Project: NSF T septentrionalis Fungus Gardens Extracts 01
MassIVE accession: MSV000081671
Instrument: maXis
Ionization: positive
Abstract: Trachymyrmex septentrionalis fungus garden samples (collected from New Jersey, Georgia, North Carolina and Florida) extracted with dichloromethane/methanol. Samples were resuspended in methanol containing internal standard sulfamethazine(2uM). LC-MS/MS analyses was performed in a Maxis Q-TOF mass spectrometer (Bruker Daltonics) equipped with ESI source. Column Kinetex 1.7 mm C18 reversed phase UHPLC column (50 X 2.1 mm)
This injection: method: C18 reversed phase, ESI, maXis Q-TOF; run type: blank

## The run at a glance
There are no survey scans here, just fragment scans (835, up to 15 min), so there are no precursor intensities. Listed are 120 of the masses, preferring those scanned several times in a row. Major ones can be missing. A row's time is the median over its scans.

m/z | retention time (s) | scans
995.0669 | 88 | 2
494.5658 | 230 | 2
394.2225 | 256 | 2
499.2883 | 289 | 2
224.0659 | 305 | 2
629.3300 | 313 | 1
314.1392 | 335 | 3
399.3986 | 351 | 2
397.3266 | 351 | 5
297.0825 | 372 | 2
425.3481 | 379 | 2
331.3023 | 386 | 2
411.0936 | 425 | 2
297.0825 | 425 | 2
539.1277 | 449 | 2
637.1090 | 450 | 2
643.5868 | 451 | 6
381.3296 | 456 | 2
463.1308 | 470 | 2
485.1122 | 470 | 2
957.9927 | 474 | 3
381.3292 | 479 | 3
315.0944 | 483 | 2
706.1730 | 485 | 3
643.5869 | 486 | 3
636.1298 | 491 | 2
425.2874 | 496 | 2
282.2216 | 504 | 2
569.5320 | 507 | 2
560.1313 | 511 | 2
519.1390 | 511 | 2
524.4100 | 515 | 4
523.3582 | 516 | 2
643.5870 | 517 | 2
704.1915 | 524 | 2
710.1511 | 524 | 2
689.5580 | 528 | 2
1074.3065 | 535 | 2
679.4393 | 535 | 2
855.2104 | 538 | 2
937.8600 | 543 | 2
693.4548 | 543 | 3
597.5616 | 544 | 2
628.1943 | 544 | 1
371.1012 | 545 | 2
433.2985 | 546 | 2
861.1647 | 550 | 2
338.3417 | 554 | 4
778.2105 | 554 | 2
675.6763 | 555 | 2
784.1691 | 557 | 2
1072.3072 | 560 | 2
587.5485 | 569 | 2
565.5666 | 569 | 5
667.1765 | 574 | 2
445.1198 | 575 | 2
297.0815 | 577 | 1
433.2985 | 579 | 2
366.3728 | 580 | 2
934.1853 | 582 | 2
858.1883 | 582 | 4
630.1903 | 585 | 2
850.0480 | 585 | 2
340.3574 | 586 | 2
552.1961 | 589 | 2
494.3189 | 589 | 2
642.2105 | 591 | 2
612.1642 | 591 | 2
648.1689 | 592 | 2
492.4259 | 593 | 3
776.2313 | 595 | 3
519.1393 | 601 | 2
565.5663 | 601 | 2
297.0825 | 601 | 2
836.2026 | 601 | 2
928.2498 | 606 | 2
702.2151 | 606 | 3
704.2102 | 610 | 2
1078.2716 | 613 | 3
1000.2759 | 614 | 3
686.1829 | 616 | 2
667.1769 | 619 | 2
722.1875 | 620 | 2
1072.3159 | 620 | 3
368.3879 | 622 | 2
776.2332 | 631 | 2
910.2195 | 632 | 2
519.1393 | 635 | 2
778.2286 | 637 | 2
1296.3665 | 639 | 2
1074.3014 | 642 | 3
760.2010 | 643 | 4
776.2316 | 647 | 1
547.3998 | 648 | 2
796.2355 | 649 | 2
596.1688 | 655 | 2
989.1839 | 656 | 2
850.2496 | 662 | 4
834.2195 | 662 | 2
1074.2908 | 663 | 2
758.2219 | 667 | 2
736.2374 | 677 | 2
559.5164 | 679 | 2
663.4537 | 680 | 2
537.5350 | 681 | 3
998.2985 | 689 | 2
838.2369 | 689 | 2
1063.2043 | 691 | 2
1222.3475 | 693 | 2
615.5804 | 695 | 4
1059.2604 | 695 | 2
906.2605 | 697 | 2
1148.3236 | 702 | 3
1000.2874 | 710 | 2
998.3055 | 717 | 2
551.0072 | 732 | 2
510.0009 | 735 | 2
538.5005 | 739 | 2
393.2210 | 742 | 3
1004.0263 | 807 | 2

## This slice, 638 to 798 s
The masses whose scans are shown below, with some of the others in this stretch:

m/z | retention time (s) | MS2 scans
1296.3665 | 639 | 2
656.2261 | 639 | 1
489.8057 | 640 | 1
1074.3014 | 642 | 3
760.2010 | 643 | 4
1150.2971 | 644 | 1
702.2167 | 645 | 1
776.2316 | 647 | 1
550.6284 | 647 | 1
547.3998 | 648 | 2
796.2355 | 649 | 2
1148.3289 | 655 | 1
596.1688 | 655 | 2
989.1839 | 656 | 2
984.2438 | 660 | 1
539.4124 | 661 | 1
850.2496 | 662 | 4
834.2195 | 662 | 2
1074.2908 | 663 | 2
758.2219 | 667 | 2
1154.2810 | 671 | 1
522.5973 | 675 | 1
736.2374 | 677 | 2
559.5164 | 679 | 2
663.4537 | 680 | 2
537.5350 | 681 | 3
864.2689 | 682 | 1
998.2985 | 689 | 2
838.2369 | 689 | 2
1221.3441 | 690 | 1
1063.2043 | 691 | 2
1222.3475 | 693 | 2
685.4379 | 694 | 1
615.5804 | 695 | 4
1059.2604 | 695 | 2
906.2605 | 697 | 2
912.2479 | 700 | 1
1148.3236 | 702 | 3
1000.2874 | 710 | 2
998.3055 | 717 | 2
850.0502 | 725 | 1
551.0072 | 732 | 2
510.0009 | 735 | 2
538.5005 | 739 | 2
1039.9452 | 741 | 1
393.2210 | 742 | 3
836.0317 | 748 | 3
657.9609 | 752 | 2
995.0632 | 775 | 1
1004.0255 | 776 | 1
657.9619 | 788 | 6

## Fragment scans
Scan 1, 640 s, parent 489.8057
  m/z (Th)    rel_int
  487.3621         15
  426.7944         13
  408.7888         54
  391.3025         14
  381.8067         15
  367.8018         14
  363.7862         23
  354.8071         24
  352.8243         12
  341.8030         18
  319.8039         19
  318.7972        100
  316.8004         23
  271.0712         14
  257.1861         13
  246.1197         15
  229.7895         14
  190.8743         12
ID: Reads as inorganic or metal-containing ion.

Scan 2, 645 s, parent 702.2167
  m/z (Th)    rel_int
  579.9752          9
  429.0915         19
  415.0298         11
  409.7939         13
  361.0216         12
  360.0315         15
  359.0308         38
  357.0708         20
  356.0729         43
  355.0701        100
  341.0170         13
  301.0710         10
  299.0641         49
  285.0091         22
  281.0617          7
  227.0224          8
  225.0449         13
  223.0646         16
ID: Reads as siloxane background ion.

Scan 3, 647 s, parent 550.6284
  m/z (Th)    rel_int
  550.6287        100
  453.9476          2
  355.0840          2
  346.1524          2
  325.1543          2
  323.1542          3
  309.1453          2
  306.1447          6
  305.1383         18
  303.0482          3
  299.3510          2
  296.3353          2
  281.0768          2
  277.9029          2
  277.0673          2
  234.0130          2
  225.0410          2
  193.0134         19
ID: Ion formula probably C38H80N+.

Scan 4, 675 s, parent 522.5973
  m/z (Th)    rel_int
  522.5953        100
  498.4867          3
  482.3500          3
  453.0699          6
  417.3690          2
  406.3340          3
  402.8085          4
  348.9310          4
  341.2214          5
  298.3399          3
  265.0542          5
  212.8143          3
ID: Ion formula probably C36H76N+.

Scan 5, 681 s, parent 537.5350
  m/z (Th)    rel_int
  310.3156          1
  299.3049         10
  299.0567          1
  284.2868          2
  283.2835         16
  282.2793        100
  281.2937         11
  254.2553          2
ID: [M+H]+ of C34H68N2O2; a weak lead is N-[2-(hexadecanoylamino)ethyl]hexadecanamide, CCCCCCCCCCCCCCCC(=O)NCCNC(=O)CCCCCCCCCCCCCCC or something close to it. Class: Fatty Acyls.
Peaks:
  281.2937 = C18H37N2+
  282.2793 = C18H36NO+
  299.3049 = C18H39N2O+

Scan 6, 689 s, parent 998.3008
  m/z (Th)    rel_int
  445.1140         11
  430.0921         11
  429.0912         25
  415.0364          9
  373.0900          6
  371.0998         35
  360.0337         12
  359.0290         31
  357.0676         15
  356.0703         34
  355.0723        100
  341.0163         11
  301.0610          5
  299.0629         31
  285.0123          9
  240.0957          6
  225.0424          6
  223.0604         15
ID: Reads as siloxane background ion.

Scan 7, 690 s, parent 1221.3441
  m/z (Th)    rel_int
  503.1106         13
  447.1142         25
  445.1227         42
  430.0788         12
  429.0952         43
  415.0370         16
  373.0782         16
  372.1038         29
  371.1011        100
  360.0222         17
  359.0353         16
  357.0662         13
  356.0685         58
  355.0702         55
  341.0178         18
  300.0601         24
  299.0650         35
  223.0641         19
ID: Reads as siloxane background ion. A better scan would help confirm this.

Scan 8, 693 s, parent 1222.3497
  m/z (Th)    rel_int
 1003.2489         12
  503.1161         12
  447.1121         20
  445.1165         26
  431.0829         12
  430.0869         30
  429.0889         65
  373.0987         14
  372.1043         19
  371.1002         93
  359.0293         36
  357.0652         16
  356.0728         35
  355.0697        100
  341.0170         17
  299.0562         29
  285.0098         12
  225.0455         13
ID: Reads as siloxane background ion.

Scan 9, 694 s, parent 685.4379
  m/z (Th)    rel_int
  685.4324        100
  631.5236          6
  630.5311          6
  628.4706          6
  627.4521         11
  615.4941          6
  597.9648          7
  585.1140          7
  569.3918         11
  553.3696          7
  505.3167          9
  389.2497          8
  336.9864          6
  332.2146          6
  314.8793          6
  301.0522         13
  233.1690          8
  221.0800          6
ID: Ion formula probably C42H63NaO4P+. Another ion of the same compound would help confirm this.

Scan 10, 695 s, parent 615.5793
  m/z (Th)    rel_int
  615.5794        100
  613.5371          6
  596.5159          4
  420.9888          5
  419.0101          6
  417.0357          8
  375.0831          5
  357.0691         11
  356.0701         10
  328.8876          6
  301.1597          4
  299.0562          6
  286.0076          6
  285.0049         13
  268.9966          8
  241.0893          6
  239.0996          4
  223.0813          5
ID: Ion formula probably C38H76N2NaO2+. Another ion of the same compound would help confirm this.

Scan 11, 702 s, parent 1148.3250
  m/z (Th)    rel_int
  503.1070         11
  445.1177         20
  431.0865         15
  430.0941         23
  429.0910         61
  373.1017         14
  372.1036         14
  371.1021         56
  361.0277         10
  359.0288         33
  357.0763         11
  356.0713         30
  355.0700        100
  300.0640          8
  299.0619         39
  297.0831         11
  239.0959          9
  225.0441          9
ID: Reads as siloxane background ion.

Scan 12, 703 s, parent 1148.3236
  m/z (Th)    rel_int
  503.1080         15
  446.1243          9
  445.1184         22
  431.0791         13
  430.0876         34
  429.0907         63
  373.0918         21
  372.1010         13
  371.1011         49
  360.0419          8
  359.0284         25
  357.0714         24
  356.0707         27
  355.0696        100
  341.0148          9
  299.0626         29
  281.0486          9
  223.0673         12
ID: Reads as siloxane background ion.

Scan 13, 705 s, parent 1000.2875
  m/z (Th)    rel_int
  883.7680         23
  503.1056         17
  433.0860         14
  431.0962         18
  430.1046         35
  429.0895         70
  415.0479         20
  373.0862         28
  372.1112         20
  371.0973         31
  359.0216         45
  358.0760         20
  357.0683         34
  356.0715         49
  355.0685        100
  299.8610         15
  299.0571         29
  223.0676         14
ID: Reads as siloxane background ion. A better scan would help confirm this.

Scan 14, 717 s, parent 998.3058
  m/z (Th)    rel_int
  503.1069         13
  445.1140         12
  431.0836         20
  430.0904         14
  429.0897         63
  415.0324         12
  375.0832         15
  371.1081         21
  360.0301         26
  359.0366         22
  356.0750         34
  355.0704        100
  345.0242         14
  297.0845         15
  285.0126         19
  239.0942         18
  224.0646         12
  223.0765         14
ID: Reads as siloxane background ion. A better scan would help confirm this.

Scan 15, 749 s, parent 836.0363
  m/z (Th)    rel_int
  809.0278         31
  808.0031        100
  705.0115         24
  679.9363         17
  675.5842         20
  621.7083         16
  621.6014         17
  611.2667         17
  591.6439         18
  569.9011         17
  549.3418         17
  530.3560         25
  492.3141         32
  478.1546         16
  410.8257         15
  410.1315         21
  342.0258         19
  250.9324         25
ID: Mass differences fit HCN to 809.0278, C2H4 to 808.0031.

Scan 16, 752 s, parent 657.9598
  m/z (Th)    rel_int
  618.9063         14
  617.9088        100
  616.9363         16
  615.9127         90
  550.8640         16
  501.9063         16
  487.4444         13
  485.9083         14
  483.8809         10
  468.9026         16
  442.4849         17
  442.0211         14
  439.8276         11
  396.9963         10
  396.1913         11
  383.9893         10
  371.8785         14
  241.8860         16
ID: Reads as inorganic or metal-containing ion.

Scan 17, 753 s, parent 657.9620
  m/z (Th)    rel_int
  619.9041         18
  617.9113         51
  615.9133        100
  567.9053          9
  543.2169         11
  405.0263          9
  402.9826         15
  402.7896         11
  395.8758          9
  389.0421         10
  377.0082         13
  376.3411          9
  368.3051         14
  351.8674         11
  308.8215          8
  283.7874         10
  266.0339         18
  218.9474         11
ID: Reads as inorganic or metal-containing ion.

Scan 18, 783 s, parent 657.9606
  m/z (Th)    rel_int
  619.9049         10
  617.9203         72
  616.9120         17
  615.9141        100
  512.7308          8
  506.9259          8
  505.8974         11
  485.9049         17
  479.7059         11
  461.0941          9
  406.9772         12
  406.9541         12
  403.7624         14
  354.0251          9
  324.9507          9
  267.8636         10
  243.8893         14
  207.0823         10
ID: Reads as inorganic or metal-containing ion.

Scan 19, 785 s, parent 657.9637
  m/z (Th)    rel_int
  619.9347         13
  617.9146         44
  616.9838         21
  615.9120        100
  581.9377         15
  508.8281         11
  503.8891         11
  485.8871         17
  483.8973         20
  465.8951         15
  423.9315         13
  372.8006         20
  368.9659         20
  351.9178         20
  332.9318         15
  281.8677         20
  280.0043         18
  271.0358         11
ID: Reads as inorganic or metal-containing ion.

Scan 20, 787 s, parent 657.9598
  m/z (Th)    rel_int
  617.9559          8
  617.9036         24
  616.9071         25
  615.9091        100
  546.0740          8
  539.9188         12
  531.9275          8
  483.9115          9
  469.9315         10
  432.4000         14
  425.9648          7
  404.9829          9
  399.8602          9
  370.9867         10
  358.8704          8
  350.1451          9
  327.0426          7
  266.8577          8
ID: Reads as inorganic or metal-containing ion.

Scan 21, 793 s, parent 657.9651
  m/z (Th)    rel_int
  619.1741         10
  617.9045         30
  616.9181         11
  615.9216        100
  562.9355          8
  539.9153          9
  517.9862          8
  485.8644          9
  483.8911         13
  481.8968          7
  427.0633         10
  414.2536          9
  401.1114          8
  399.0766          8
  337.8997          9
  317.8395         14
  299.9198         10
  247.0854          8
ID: Reads as inorganic or metal-containing ion.

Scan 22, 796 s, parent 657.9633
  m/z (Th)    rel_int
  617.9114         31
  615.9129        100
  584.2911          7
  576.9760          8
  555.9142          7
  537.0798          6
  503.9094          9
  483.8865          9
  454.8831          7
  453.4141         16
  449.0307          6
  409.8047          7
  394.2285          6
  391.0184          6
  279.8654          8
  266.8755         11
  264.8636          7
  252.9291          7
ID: Reads as inorganic or metal-containing ion.

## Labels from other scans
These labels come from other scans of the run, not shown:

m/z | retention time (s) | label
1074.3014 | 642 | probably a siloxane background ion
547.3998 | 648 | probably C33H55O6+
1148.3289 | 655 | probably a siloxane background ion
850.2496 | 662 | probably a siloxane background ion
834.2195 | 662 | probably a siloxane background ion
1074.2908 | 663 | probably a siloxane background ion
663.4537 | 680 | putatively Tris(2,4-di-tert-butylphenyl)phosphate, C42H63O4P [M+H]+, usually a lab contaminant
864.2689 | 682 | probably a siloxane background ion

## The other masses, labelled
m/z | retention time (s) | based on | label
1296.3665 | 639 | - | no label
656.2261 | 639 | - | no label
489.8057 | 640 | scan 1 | probably an inorganic or metal-containing ion
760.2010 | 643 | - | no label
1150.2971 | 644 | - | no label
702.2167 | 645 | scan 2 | probably a siloxane background ion
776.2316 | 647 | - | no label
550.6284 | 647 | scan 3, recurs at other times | tentatively C38H80N+ (perhaps background, or a peak's tail)
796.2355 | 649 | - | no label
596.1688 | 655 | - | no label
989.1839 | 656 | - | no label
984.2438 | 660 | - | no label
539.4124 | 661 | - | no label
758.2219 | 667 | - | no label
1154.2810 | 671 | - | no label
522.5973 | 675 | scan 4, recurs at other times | tentatively C36H76N+ (perhaps background, or a peak's tail)
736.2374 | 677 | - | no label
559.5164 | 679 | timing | probably [M+Na]+ of the molecule that gives 537.5350 (tentatively N-[2-(hexadecanoylamino)ethyl]hexadecanamide or an isomer), usually a lab contaminant
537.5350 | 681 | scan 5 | tentatively N-[2-(hexadecanoylamino)ethyl]hexadecanamide or an isomer, C34H68N2O2 [M+H]+, usually a lab contaminant
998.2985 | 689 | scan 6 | probably a siloxane background ion
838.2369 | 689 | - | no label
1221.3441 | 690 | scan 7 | probably a siloxane background ion
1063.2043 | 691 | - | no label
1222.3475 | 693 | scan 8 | probably a siloxane background ion
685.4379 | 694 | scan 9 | tentatively C42H63NaO4P+
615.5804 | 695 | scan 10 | tentatively C38H76N2NaO2+
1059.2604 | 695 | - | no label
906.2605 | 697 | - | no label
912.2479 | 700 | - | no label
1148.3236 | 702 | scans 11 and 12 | probably a siloxane background ion
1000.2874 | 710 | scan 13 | probably a siloxane background ion
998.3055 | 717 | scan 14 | probably a siloxane background ion
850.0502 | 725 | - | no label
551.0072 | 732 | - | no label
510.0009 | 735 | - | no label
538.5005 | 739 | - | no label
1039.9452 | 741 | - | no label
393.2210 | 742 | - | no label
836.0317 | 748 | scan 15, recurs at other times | no label (perhaps background, or a peak's tail)
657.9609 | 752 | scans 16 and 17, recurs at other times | probably an inorganic or metal-containing ion (perhaps background, or a peak's tail)
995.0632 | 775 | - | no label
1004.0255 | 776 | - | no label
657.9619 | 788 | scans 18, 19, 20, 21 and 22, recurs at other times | probably an inorganic or metal-containing ion (perhaps background, or a peak's tail)

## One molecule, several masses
- At 681 s, 2 masses probably come from one molecule, tentatively N-[2-(hexadecanoylamino)ethyl]hexadecanamide or an isomer (C34H68N2O2), usually a lab contaminant: 537.5350 [M+H]+ and 559.5164 [M+Na]+.